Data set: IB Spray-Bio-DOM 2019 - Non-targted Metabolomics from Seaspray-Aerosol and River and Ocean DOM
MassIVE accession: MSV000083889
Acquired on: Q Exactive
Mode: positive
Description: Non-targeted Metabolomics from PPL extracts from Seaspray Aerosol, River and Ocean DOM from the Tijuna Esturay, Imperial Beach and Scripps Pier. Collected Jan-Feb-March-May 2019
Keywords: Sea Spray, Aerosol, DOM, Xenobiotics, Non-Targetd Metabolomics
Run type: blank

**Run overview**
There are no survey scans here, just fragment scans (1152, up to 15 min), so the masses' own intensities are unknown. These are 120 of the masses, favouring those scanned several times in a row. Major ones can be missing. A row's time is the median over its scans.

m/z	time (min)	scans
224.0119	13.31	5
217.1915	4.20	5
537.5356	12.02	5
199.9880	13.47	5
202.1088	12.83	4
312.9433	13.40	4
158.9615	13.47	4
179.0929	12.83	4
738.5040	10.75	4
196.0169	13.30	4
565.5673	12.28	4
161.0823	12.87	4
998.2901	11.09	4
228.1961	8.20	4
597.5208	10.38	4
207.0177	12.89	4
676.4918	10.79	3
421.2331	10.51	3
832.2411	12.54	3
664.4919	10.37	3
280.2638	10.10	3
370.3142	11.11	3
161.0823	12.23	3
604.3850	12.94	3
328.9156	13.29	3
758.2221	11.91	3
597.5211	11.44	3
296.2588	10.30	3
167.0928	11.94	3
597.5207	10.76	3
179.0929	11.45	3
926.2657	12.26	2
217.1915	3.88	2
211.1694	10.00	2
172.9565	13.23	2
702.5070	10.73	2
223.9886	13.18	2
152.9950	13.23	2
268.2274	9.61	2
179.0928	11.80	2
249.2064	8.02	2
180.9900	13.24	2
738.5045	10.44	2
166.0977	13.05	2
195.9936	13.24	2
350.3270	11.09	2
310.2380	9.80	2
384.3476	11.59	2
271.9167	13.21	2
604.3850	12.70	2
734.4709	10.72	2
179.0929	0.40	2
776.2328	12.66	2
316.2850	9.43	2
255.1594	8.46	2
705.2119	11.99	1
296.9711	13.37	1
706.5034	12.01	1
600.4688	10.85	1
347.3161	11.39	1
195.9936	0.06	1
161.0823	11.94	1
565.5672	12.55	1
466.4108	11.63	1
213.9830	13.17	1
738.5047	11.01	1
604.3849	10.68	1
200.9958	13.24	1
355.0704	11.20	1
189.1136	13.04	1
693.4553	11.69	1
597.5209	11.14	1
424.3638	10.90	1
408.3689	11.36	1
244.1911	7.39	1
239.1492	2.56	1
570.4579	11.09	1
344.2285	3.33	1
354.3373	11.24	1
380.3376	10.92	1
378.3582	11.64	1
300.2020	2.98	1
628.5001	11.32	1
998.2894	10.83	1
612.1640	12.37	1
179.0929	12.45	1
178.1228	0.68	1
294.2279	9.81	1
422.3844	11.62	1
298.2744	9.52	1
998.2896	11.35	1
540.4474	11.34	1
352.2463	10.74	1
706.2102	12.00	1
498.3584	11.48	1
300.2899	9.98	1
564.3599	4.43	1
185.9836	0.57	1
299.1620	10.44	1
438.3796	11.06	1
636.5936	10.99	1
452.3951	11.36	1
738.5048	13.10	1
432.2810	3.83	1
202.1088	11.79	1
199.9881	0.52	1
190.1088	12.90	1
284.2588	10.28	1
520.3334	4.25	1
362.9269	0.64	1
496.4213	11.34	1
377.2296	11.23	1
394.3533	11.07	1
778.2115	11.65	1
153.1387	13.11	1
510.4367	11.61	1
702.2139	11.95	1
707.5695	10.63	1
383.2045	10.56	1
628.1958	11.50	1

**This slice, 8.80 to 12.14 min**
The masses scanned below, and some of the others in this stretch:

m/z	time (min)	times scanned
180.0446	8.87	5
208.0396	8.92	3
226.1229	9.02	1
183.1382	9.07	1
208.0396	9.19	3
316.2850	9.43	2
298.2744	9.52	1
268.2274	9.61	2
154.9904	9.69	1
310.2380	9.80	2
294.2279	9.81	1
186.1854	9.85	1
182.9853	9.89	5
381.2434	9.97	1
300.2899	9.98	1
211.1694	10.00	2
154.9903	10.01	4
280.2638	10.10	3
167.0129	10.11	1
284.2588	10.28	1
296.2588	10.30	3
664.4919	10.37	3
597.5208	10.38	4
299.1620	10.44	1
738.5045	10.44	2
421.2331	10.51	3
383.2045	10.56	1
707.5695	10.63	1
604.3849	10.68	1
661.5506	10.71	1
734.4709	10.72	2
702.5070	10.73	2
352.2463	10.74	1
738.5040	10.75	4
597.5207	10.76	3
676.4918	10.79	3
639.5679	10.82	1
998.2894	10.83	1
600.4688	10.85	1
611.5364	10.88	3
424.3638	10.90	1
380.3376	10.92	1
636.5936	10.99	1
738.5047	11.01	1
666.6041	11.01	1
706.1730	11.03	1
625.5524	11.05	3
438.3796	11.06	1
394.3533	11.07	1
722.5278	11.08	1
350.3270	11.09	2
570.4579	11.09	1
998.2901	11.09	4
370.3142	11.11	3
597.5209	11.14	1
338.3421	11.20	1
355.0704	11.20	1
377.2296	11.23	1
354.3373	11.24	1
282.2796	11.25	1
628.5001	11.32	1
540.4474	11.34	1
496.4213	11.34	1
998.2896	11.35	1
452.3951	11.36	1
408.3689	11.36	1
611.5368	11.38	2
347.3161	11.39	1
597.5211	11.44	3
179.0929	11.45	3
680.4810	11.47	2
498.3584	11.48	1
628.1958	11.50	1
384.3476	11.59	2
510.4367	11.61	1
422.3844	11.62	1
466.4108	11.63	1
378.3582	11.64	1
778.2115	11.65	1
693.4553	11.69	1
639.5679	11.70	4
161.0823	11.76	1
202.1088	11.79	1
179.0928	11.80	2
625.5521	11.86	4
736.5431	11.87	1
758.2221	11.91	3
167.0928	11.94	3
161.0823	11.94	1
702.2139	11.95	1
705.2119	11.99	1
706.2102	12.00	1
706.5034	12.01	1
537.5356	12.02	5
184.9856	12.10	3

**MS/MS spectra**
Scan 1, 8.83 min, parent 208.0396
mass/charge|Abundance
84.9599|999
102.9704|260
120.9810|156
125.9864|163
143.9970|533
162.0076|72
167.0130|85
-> Reads as calcium adduct ion (CaC7H10N3O2+). (p = 0.80)

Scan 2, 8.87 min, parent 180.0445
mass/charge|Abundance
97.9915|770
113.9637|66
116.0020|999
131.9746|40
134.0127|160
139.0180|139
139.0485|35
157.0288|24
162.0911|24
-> Reads as calcium adduct ion (CaC6H10N3O+). (p = 0.79)

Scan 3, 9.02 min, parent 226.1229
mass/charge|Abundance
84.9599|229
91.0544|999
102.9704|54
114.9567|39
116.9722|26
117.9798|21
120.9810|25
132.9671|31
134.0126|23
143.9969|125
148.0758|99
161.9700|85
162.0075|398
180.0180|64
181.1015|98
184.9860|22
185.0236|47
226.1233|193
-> Best ion formula, uncertain: C15H16NO+. (p = 0.82).
Peaks: m/z 91.0544 C7H7+ loss of C8H9NO; m/z 148.0758 C9H10NO+ loss of C6H6; m/z 181.1015 C14H13+ loss of CH3NO; m/z 226.1233 C15H16NO+ precursor

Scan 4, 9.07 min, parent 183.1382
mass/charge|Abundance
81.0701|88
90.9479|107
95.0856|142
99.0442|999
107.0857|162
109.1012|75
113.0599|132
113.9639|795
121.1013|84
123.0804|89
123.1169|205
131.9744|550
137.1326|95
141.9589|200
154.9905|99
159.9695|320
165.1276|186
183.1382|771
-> Ion C11H19O2+, likely [M+H]+ of C11H18O2; structure open.

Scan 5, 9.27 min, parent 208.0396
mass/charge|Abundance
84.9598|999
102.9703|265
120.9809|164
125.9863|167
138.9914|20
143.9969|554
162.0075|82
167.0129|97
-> Reads as calcium adduct ion (CaC7H10N3O2+). (p = 0.80)

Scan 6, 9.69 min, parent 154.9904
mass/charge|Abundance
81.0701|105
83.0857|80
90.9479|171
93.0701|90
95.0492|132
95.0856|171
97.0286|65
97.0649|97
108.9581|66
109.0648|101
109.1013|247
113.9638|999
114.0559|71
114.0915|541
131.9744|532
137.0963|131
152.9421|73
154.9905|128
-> Reads as iron adduct ion (FeC4H7N2O+). (p = 0.92)

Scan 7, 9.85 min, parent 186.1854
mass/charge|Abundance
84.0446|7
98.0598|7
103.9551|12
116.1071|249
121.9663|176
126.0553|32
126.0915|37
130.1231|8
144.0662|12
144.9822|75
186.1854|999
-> Ion C11H24NO+, likely [M+H]+ of C11H23NO; structure open.

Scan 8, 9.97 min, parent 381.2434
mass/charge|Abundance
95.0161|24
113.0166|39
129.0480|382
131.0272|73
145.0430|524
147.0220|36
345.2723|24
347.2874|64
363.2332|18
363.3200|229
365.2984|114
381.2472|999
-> Best ion formula, uncertain: C25H33O3+. A better scan would help confirm this.

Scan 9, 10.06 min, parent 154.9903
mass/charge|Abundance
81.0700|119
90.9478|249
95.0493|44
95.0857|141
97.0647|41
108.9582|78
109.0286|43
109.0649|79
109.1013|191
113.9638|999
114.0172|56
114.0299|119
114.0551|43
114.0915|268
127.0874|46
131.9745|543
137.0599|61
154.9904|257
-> Reads as iron adduct ion (FeC4H7N2O+). (p = 0.92)

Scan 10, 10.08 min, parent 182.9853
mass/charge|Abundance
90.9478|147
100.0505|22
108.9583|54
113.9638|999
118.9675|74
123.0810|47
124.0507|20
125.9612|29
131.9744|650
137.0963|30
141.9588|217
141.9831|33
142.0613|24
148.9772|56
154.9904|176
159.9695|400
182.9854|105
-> Likely inorganic or metal-containing ion. A better scan would help confirm this. (p = 0.78)

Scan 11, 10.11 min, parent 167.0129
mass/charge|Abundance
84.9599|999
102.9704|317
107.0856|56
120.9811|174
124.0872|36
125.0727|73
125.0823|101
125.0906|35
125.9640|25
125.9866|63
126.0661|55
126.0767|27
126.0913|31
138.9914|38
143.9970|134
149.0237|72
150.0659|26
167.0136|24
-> Likely inorganic or metal-containing ion. (p = 0.80)

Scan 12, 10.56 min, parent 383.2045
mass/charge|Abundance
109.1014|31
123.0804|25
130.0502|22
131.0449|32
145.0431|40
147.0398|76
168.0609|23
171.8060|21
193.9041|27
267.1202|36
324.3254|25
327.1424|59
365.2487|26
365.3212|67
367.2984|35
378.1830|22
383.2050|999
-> Best ion formula, uncertain: C18H32NaO7+.

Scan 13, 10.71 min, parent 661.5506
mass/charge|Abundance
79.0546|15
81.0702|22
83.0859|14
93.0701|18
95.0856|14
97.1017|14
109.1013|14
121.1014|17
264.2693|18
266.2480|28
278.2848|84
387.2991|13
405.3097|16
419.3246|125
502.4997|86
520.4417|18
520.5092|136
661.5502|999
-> Tentatively 5-amino-2-(7-icosanoyloxytridecanoylamino)pentanoic acid, CCCCCCCCCCCCCCCCCCCC(=O)OC(CCCCCC)CCCCCC(=O)NC(CCCN)C(=O)O or a related isomer (C38H74N2O5, [M+Na]+). (p = 0.52). Likely class: Carboxylic acids and derivatives. This ion alone may not settle the call.
Peaks: m/z 79.0546 C6H7+; m/z 81.0702 C6H9+; m/z 83.0859 C6H11+; m/z 93.0701 C7H9+; m/z 95.0856 C7H11+; m/z 97.1017 C7H13+; m/z 109.1013 C8H13+; m/z 121.1014 C9H13+; m/z 264.2693 C18H34N+; m/z 266.2480 C17H32NO+; m/z 278.2848 C19H36N+; m/z 387.2991 C22H40N2NaO2+; m/z 405.3097 C22H42N2NaO3+; m/z 419.3246 C23H44N2NaO3+; m/z 502.4997 C34H64NO+ loss of C4H10NNaO4; m/z 520.5092 C34H66NO2+ loss of C4H8NNaO3; m/z 661.5502 C38H74N2NaO5+ precursor

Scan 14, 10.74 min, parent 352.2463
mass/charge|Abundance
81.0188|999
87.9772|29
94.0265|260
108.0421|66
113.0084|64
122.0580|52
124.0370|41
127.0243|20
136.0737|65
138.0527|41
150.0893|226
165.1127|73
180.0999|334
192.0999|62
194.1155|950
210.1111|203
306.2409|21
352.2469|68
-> Ion C18H35NNaO4+, likely [M+Na]+ of C18H35NO4; structure open. (p = 0.76).
Peaks: m/z 94.0265 C3H5NNaO+; m/z 108.0421 C4H7NNaO+; m/z 122.0580 C5H9NNaO+; m/z 124.0370 C4H7NNaO2+; m/z 136.0737 C6H11NNaO+; m/z 138.0527 C5H9NNaO2+; m/z 150.0893 C7H13NNaO+; m/z 165.1127 C7H17O4+ loss of C11H18NNa; m/z 180.0999 C8H15NNaO2+ loss of C10H20O2; m/z 192.0999 C9H15NNaO2+ loss of C9H20O2; m/z 194.1155 C9H17NNaO2+ loss of C9H18O2; m/z 210.1111 C9H17NNaO3+ loss of C9H18O; m/z 352.2469 C18H35NNaO4+ precursor
Chance of each structure for C18H35NO4 [M+Na]+: CCCCCCCCC1OOC(CCCCCCCC(N)=O)O1 (in silico): 0.19; not listed: 0.81

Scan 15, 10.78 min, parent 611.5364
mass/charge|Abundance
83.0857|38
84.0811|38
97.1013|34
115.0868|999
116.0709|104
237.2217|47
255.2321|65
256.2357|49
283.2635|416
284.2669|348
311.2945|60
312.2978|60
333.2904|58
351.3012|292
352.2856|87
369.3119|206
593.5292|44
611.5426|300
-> Tentatively 5-amino-2-(9-tridecanoyloxyoctadecanoylamino)pentanoic acid, CCCCCCCCCCCCC(=O)OC(CCCCCCCCC)CCCCCCCC(=O)NC(CCCN)C(=O)O or a related isomer (C36H70N2O5, [M+H]+). (p = 0.53). Likely class: Carboxylic acids and derivatives.
Peaks: m/z 115.0868 C5H11N2O+; m/z 116.0709 C5H10NO2+; m/z 237.2217 C16H29O+; m/z 255.2321 C16H31O2+; m/z 283.2635 C18H35O2+; m/z 311.2945 C20H39O2+; m/z 333.2904 C21H37N2O+; m/z 351.3012 C21H39N2O2+; m/z 352.2856 C21H38NO3+; m/z 369.3119 C21H41N2O3+; m/z 611.5426 C36H71N2O5+ precursor

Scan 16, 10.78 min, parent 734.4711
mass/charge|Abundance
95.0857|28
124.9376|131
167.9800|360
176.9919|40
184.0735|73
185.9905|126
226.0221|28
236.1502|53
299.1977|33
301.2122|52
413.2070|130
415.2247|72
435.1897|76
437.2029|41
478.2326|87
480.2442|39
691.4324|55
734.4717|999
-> Low-mass fragments fit 95.0857 C7H11+.

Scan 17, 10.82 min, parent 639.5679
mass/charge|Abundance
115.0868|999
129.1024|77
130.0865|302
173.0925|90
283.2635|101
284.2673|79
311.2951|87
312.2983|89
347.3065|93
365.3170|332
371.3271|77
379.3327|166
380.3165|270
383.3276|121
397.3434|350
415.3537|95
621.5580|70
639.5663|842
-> Tentatively 5-amino-2-(7-icosanoyloxytridecanoylamino)pentanoic acid, CCCCCCCCCCCCCCCCCCCC(=O)OC(CCCCCC)CCCCCC(=O)NC(CCCN)C(=O)O or a related isomer (C38H74N2O5, [M+H]+). (p = 0.53). Likely class: Carboxylic acids and derivatives.
Peaks: m/z 115.0868 C5H11N2O+; m/z 129.1024 C6H13N2O+; m/z 130.0865 C6H12NO2+; m/z 173.0925 C7H13N2O3+; m/z 283.2635 C18H35O2+; m/z 311.2951 C20H39O2+; m/z 347.3065 C22H39N2O+; m/z 365.3170 C22H41N2O2+; m/z 371.3271 C21H43N2O3+; m/z 379.3327 C23H43N2O2+; m/z 380.3165 C23H42NO3+; m/z 383.3276 C22H43N2O3+; m/z 397.3434 C23H45N2O3+; m/z 415.3537 C23H47N2O4+; m/z 621.5580 C38H73N2O4+ loss of H2O; m/z 639.5663 C38H75N2O5+ precursor

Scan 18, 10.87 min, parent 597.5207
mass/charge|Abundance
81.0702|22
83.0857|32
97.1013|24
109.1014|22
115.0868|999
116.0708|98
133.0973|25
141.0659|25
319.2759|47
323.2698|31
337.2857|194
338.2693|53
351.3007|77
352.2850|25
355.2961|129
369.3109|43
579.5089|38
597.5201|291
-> Ion C35H69N2O5+, likely [M+H]+ of C35H68N2O5; structure open. (p = 0.97). Likely class: Carboxylic acids and derivatives.
Peaks: m/z 115.0868 C5H11N2O+; m/z 116.0708 C5H10NO2+; m/z 337.2857 C20H37N2O2+; m/z 338.2693 C20H36NO3+; m/z 351.3007 C21H39N2O2+; m/z 355.2961 C20H39N2O3+; m/z 369.3109 C21H41N2O3+; m/z 597.5201 C35H69N2O5+ precursor
Chance of each structure for C35H68N2O5 [M+H]+: CCCCCCCCCCCCC(CC(=O)NC(CCCN)C(=O)O)OC(=O)CCCCCCCCCCCC(C)C (in silico): 0.10; CC(C)CCCCCCCCCCCC(=O)OC(CCCCCCCCCC(C)C)CC(=O)NC(CCCN)C(=O)O (in silico): 0.05; CCCCCCCCCCCCCCC(=O)OC(CCCCCCC)CCCCCCC(=O)NC(CCCN)C(=O)O: 0.03; 5-amino-2-(9-undecanoyloxynonadecanoylamino)pentanoic acid, CCCCCCCCCCC(=O)OC(CCCCCCCCCC)CCCCCCCC(=O)NC(CCCN)C(=O)O: 0.03; not listed: 0.79

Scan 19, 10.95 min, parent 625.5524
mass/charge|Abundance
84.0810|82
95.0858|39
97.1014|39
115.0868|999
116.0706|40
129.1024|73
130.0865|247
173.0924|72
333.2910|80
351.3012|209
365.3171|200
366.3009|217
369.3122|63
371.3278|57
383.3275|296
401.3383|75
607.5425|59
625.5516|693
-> Ion C37H73N2O5+, likely [M+H]+ of C37H72N2O5; structure open. (p = 0.99). Likely class: Carboxylic acids and derivatives.
Peaks: m/z 84.0810 C5H10N+; m/z 115.0868 C5H11N2O+; m/z 129.1024 C6H13N2O+; m/z 130.0865 C6H12NO2+; m/z 173.0924 C7H13N2O3+; m/z 333.2910 C21H37N2O+; m/z 351.3012 C21H39N2O2+; m/z 365.3171 C22H41N2O2+; m/z 366.3009 C22H40NO3+; m/z 369.3122 C21H41N2O3+; m/z 371.3278 C21H43N2O3+; m/z 383.3275 C22H43N2O3+; m/z 401.3383 C22H45N2O4+; m/z 607.5425 C37H71N2O4+ loss of H2O; m/z 625.5516 C37H73N2O5+ precursor
Chance of each structure for C37H72N2O5 [M+H]+: Ornithine-containing lipid, CC(C)CCCCCCCCCCCC(=O)OC(CCCCCCCCCCCC(C)C)CC(=O)NC(CCCN)C(=O)O: 0.14; CCCCCCCCCCCCCCCC(=O)OC(CCCCCCCC)CCCCCCC(=O)NC(CCCN)C(=O)O: 0.04; not listed: 0.82

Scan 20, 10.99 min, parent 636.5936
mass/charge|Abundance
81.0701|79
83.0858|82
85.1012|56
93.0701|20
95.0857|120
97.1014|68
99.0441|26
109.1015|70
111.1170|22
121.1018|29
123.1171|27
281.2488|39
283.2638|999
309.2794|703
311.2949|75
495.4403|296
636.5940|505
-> Ion C40H78NO4+, likely [M]+ of C40H78NO4; structure open. (p = 0.80). Likely class: Fatty Acyls.
Peaks: m/z 81.0701 C6H9+; m/z 83.0858 C6H11+; m/z 85.1012 C6H13+; m/z 95.0857 C7H11+; m/z 97.1014 C7H13+; m/z 109.1015 C8H13+; m/z 283.2638 C18H35O2+; m/z 309.2794 C20H37O2+; m/z 311.2949 C20H39O2+; m/z 495.4403 C31H59O4+ loss of C9H19N; m/z 636.5940 C40H78NO4+ precursor
Chance of each structure for C40H78NO4 [M]+: CCCCCCCCC=CCCCCCCCC(=O)OCC[N+](C)(C)CCOC(=O)CCCCCCCCCCCCCCC (in silico): 0.21; not listed: 0.79

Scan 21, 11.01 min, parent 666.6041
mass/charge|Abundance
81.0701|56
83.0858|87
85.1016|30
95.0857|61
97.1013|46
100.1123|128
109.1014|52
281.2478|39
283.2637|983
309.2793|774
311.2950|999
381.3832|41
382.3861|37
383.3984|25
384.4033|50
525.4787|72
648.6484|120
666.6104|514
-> Candidate ion formulas, none certain: C41H80NO5+, score 0.81. Assuming C41H80NO5+: fragments: 311.2950 C20H39O2+, 309.2793 C20H37O2+, 283.2637 C18H35O2+, 109.1014 C8H13+, 97.1013 C7H13+, 95.0857 C7H11+, 83.0858 C6H11+, 81.0701 C6H9+.

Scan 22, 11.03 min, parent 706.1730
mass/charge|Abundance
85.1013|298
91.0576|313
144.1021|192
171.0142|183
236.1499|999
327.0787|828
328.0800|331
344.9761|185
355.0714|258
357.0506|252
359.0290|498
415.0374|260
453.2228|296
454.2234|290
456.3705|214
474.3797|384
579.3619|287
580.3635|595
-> Likely siloxane background ion. A better scan would help confirm this. (p = 0.93)

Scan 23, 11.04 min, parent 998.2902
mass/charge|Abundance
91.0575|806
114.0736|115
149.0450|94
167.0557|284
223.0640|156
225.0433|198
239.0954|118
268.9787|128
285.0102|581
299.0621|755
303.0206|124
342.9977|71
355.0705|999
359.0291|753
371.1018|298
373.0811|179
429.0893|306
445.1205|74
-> Likely siloxane background ion. (p = 0.95)

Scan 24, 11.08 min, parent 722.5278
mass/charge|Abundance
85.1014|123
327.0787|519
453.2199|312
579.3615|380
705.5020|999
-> Best ion formula, uncertain: C45H73NO4P+. (p = 0.51).
Peaks: m/z 85.1014 C6H13+; m/z 327.0787 C18H16O4P+; m/z 453.2199 C27H34O4P+; m/z 579.3615 C36H52O4P+ loss of C9H21N; m/z 705.5020 C45H70O4P+ loss of NH3
Chance of each structure for C45H69O4P [M+NH4]+: tris(4-nonylphenyl) phosphate, CCCCCCCCCc1ccc(OP(=O)(Oc2ccc(CCCCCCCCC)cc2)Oc2ccc(CCCCCCCCC)cc2)cc1: 0.20; tris(2-nonylphenyl) phosphate, CCCCCCCCCc1ccccc1OP(=O)(Oc1ccccc1CCCCCCCCC)Oc1ccccc1CCCCCCCCC: 0.05; (3-nonylphenyl) bis(4-nonylphenyl) phosphate, CCCCCCCCCc1ccc(OP(=O)(Oc2ccc(CCCCCCCCC)cc2)Oc2cccc(CCCCCCCCC)c2)cc1: 0.03; CC(C)CCCCCCc1ccc(OP(=O)(Oc2ccc(CCCCCCC(C)C)cc2)Oc2ccc(CCCCCCC(C)C)cc2)cc1 (in silico): 0.03; not listed: 0.69

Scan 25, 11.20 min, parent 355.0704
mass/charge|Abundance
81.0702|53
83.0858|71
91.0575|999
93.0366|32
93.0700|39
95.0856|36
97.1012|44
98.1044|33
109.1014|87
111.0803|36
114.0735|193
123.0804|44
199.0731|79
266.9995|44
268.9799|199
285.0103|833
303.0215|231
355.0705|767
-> Low-mass fragments fit 109.1014 C8H13+, 83.0858 C6H11+, 81.0702 C6H9+.

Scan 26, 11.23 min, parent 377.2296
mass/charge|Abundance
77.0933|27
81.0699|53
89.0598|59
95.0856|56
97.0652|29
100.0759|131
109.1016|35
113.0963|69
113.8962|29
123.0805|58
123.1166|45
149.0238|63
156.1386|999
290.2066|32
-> Low-mass fragments fit 156.1386 C9H18NO+, 123.0805 C8H11O+, 113.0963 C7H13O+, 100.0759 C5H10NO+, 95.0856 C7H11+, 89.0598 C4H9O2+, 81.0699 C6H9+. Candidate ion formulas, none certain: C17H33N2O7+, score 0.18.

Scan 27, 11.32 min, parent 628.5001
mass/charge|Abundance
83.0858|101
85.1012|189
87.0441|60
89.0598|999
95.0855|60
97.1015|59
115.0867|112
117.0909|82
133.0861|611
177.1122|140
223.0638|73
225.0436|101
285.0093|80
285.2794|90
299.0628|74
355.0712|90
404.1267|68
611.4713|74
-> Tentatively CCCCCCCCCCCCCCOCCOCCOCCOCCOCCOCCOCCOCCOCCO or a related isomer (C32H66O10, [M+NH4]+). (p = 0.51). Likely class: Organooxygen compounds. A better scan would help confirm this.
Peaks: m/z 83.0858 C6H11+; m/z 85.1012 C6H13+; m/z 87.0441 C4H7O2+; m/z 89.0598 C4H9O2+; m/z 95.0855 C7H11+; m/z 97.1015 C7H13+; m/z 117.0909 C6H13O2+; m/z 133.0861 C6H13O3+; m/z 177.1122 C8H17O4+; m/z 285.2794 C18H37O2+

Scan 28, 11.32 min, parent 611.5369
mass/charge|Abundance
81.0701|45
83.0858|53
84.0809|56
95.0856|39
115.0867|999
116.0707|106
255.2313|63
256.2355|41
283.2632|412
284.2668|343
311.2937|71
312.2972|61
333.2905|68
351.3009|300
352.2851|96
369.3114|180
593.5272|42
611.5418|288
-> Tentatively 5-amino-2-(9-tridecanoyloxyoctadecanoylamino)pentanoic acid, CCCCCCCCCCCCC(=O)OC(CCCCCCCCC)CCCCCCCC(=O)NC(CCCN)C(=O)O or a related isomer (C36H70N2O5, [M+H]+). (p = 0.53). Likely class: Carboxylic acids and derivatives.
Peaks: m/z 81.0701 C6H9+; m/z 83.0858 C6H11+; m/z 84.0809 C5H10N+; m/z 115.0867 C5H11N2O+; m/z 116.0707 C5H10NO2+; m/z 255.2313 C16H31O2+; m/z 283.2632 C18H35O2+; m/z 333.2905 C21H37N2O+; m/z 351.3009 C21H39N2O2+; m/z 352.2851 C21H38NO3+; m/z 369.3114 C21H41N2O3+; m/z 593.5272 C36H69N2O4+ loss of H2O; m/z 611.5418 C36H71N2O5+ precursor

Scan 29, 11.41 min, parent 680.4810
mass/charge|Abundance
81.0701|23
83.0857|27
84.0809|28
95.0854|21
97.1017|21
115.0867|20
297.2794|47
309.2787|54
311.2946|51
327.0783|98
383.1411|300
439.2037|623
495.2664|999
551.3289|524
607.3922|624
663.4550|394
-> Likely Tris(2,4-di-tert-butylphenyl)phosphate, CC(C)(C)c1ccc(OP(=O)(Oc2ccc(C(C)(C)C)cc2C(C)(C)C)Oc2ccc(C(C)(C)C)cc2C(C)(C)C)c(C(C)(C)C)c1 (C42H63O4P, [M+NH4]+). (p = 0.83). Likely class: Organic phosphoric acids and derivatives.
Peaks: m/z 327.0783 C18H16O4P+; m/z 383.1411 C22H24O4P+; m/z 439.2037 C26H32O4P+; m/z 495.2664 C30H40O4P+ loss of C12H27N; m/z 551.3289 C34H48O4P+ loss of C8H19N; m/z 607.3922 C38H56O4P+ loss of C4H11N; m/z 663.4550 C42H64O4P+ loss of NH3
Chance of each structure for C42H63O4P [M+NH4]+: Tris(2,4-di-tert-butylphenyl)phosphate, CC(C)(C)c1ccc(OP(=O)(Oc2ccc(C(C)(C)C)cc2C(C)(C)C)Oc2ccc(C(C)(C)C)cc2C(C)(C)C)c(C(C)(C)C)c1: 0.83; not listed: 0.17

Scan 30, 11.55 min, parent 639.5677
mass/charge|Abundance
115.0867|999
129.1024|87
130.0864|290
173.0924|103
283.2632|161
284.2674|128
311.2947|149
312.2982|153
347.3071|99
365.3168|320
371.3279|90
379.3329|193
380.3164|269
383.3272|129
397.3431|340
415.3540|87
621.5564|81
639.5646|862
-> Tentatively 5-amino-2-(7-icosanoyloxytridecanoylamino)pentanoic acid, CCCCCCCCCCCCCCCCCCCC(=O)OC(CCCCCC)CCCCCC(=O)NC(CCCN)C(=O)O or a related isomer (C38H74N2O5, [M+H]+). (p = 0.53). Likely class: Carboxylic acids and derivatives.
Peaks: m/z 115.0867 C5H11N2O+; m/z 129.1024 C6H13N2O+; m/z 130.0864 C6H12NO2+; m/z 173.0924 C7H13N2O3+; m/z 283.2632 C18H35O2+; m/z 311.2947 C20H39O2+; m/z 347.3071 C22H39N2O+; m/z 365.3168 C22H41N2O2+; m/z 371.3279 C21H43N2O3+; m/z 379.3329 C23H43N2O2+; m/z 380.3164 C23H42NO3+; m/z 383.3272 C22H43N2O3+; m/z 397.3431 C23H45N2O3+; m/z 415.3540 C23H47N2O4+; m/z 621.5564 C38H73N2O4+ loss of H2O; m/z 639.5646 C38H75N2O5+ precursor

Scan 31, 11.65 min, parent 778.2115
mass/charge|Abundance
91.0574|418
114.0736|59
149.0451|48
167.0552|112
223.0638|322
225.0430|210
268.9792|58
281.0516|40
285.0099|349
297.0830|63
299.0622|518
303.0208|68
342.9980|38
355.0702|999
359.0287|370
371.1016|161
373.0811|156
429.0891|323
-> Likely siloxane background ion. (p = 0.95)

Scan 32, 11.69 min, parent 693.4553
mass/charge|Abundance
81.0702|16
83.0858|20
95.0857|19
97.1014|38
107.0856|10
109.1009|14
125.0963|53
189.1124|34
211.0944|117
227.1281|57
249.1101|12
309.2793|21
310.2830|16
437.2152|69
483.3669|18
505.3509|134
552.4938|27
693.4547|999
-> Best ion formula, uncertain: C37H66NaO10+.
Peaks: m/z 81.0702 C6H9+; m/z 83.0858 C6H11+; m/z 95.0857 C7H11+; m/z 97.1014 C7H13+; m/z 107.0856 C8H11+; m/z 109.1009 C8H13+; m/z 125.0963 C8H13O+; m/z 189.1124 C9H17O4+; m/z 211.0944 C9H16NaO4+; m/z 227.1281 C12H19O4+; m/z 249.1101 C12H18NaO4+; m/z 309.2793 C20H37O2+; m/z 437.2152 C21H34NaO8+; m/z 483.3669 C26H52NaO6+; m/z 505.3509 C28H50NaO6+ loss of C9H16O4; m/z 693.4547 C37H66NaO10+ precursor

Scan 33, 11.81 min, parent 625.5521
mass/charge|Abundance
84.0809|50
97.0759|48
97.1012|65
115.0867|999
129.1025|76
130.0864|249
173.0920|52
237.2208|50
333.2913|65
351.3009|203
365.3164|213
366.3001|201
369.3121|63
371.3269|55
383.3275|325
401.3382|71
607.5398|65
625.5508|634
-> Ion C37H73N2O5+, likely [M+H]+ of C37H72N2O5; structure open. (p = 0.99). Likely class: Carboxylic acids and derivatives.
Peaks: m/z 84.0809 C5H10N+; m/z 97.0759 C5H9N2+; m/z 97.1012 C7H13+; m/z 115.0867 C5H11N2O+; m/z 129.1025 C6H13N2O+; m/z 130.0864 C6H12NO2+; m/z 173.0920 C7H13N2O3+; m/z 237.2208 C16H29O+; m/z 333.2913 C21H37N2O+; m/z 351.3009 C21H39N2O2+; m/z 365.3164 C22H41N2O2+; m/z 366.3001 C22H40NO3+; m/z 369.3121 C21H41N2O3+; m/z 371.3269 C21H43N2O3+; m/z 383.3275 C22H43N2O3+; m/z 401.3382 C22H45N2O4+; m/z 625.5508 C37H73N2O5+ precursor
Chance of each structure for C37H72N2O5 [M+H]+: Ornithine-containing lipid, CC(C)CCCCCCCCCCCC(=O)OC(CCCCCCCCCCCC(C)C)CC(=O)NC(CCCN)C(=O)O: 0.14; CCCCCCCCCCCCCCCC(=O)OC(CCCCCCCC)CCCCCCC(=O)NC(CCCN)C(=O)O: 0.04; not listed: 0.82

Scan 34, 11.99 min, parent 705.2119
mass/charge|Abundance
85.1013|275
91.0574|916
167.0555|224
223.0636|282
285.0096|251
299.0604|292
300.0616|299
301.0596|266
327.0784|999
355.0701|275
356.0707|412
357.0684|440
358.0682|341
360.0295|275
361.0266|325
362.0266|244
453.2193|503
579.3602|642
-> Low-mass fragments fit 85.1013 C6H13+.

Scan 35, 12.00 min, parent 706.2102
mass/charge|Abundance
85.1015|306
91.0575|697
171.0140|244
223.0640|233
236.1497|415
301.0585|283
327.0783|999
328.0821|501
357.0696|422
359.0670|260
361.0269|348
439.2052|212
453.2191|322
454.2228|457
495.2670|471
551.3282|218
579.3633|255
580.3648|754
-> Low-mass fragments fit 85.1015 C6H13+.

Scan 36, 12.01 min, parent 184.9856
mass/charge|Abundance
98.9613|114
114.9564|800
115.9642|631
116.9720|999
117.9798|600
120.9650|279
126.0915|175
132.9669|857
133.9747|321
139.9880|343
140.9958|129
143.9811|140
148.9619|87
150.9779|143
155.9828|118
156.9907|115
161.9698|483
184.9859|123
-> Likely inorganic or metal-containing ion. (p = 0.80)

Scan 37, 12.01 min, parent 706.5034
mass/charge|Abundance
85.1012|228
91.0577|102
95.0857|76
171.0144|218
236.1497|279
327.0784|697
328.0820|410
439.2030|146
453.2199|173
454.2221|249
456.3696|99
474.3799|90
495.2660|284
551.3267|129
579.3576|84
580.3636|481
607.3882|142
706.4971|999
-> Low-mass fragments fit 95.0857 C7H11+, 85.1012 C6H13+.

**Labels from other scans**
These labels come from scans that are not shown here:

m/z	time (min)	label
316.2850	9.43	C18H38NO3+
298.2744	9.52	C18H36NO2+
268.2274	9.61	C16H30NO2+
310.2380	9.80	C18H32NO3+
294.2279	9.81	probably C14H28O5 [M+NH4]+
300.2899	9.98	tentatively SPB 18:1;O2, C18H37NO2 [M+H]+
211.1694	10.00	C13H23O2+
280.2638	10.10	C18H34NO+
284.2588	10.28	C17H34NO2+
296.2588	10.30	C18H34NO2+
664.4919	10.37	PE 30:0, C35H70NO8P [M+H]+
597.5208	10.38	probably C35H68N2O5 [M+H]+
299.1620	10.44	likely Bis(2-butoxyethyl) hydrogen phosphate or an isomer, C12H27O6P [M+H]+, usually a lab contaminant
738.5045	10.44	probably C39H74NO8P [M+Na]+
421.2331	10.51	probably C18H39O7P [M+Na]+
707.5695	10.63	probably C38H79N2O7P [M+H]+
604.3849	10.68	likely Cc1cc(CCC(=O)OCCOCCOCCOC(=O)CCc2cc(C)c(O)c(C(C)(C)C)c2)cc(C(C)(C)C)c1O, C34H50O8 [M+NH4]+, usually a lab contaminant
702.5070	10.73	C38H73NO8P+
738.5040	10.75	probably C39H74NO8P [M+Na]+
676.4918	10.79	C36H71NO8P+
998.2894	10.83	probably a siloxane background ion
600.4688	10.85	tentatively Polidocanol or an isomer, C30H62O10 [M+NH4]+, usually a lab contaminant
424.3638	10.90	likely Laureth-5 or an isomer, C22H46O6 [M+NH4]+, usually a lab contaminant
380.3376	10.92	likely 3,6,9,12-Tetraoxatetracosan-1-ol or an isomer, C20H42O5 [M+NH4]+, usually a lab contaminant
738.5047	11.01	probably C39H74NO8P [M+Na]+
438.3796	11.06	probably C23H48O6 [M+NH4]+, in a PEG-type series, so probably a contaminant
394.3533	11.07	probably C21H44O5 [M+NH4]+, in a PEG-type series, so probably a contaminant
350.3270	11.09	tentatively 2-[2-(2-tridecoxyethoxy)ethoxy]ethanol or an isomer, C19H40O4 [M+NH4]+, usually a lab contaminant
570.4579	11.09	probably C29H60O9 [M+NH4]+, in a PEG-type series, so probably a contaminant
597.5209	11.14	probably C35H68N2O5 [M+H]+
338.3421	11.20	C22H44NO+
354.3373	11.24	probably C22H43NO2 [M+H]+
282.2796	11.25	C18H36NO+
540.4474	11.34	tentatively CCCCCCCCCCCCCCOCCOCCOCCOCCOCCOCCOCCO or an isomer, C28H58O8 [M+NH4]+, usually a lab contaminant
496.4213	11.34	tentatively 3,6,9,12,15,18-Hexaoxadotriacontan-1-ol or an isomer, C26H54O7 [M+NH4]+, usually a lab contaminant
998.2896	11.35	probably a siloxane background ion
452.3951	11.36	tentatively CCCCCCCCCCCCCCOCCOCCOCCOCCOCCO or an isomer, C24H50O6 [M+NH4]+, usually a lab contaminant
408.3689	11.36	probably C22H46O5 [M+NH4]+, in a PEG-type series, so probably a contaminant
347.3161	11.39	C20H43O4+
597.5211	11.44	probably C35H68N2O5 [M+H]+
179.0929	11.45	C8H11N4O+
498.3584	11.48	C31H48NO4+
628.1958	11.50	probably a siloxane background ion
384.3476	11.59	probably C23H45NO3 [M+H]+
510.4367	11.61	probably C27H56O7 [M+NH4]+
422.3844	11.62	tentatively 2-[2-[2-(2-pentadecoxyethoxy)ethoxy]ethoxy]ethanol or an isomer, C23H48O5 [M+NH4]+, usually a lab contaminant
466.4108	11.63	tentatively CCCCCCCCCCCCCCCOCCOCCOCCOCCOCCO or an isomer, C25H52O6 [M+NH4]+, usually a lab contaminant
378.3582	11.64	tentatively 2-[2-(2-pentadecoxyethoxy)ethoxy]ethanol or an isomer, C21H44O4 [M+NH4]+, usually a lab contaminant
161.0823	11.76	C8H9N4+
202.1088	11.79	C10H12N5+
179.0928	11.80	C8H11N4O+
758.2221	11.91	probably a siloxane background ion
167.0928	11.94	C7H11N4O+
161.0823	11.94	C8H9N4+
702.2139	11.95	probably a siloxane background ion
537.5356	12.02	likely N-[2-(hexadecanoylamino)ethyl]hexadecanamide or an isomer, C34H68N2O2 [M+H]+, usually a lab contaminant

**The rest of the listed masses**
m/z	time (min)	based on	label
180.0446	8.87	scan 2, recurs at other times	probably a calcium adduct ion (perhaps background, or a peak's tail)
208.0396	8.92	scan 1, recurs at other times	probably a calcium adduct ion (perhaps background, or a peak's tail)
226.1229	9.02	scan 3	tentatively C15H16NO+
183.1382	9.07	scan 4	probably C11H18O2 [M+H]+
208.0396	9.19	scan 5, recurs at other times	probably a calcium adduct ion (perhaps background, or a peak's tail)
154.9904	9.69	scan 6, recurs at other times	probably an iron adduct ion (perhaps background, or a peak's tail)
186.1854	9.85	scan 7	probably C11H23NO [M+H]+
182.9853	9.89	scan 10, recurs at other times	probably an inorganic or metal-containing ion (perhaps background, or a peak's tail)
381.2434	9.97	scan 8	tentatively C25H33O3+
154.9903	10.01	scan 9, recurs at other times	probably an iron adduct ion (perhaps background, or a peak's tail)
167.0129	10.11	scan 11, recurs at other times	probably an inorganic or metal-containing ion (perhaps background, or a peak's tail)
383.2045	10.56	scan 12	tentatively C18H32NaO7+
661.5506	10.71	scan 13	tentatively 5-amino-2-(7-icosanoyloxytridecanoylamino)pentanoic acid or an isomer, C38H74N2O5 [M+Na]+
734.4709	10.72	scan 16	no label
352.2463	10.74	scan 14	probably C18H35NO4 [M+Na]+
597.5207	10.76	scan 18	probably C35H68N2O5 [M+H]+
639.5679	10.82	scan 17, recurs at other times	tentatively 5-amino-2-(7-icosanoyloxytridecanoylamino)pentanoic acid or an isomer, C38H74N2O5 [M+H]+ (perhaps background, or a peak's tail)
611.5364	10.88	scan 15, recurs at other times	tentatively 5-amino-2-(9-tridecanoyloxyoctadecanoylamino)pentanoic acid or an isomer, C36H70N2O5 [M+H]+ (perhaps background, or a peak's tail)
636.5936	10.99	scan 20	probably C40H78NO4 [M]+
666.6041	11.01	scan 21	no label
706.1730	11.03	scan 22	probably a siloxane background ion
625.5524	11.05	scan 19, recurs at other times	probably C37H72N2O5 [M+H]+ (perhaps background, or a peak's tail)
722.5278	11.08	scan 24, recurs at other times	tentatively C45H73NO4P+ (perhaps background, or a peak's tail)
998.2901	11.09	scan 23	probably a siloxane background ion
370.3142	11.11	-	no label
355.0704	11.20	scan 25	no label
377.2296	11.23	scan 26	no label
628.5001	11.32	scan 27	tentatively CCCCCCCCCCCCCCOCCOCCOCCOCCOCCOCCOCCOCCOCCO or an isomer, C32H66O10 [M+NH4]+, usually a lab contaminant
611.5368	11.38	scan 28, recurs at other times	tentatively 5-amino-2-(9-tridecanoyloxyoctadecanoylamino)pentanoic acid or an isomer, C36H70N2O5 [M+H]+ (perhaps background, or a peak's tail)
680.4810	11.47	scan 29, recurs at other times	likely Tris(2,4-di-tert-butylphenyl)phosphate, C42H63O4P [M+NH4]+, usually a lab contaminant (perhaps background, or a peak's tail)
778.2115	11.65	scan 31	probably a siloxane background ion
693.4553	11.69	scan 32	tentatively C37H66NaO10+
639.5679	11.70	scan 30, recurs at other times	tentatively 5-amino-2-(7-icosanoyloxytridecanoylamino)pentanoic acid or an isomer, C38H74N2O5 [M+H]+ (perhaps background, or a peak's tail)
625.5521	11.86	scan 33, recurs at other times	probably C37H72N2O5 [M+H]+ (perhaps background, or a peak's tail)
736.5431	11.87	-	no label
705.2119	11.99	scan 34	no label
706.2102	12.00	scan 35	no label
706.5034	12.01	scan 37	no label
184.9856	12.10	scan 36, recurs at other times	probably an inorganic or metal-containing ion (perhaps background, or a peak's tail)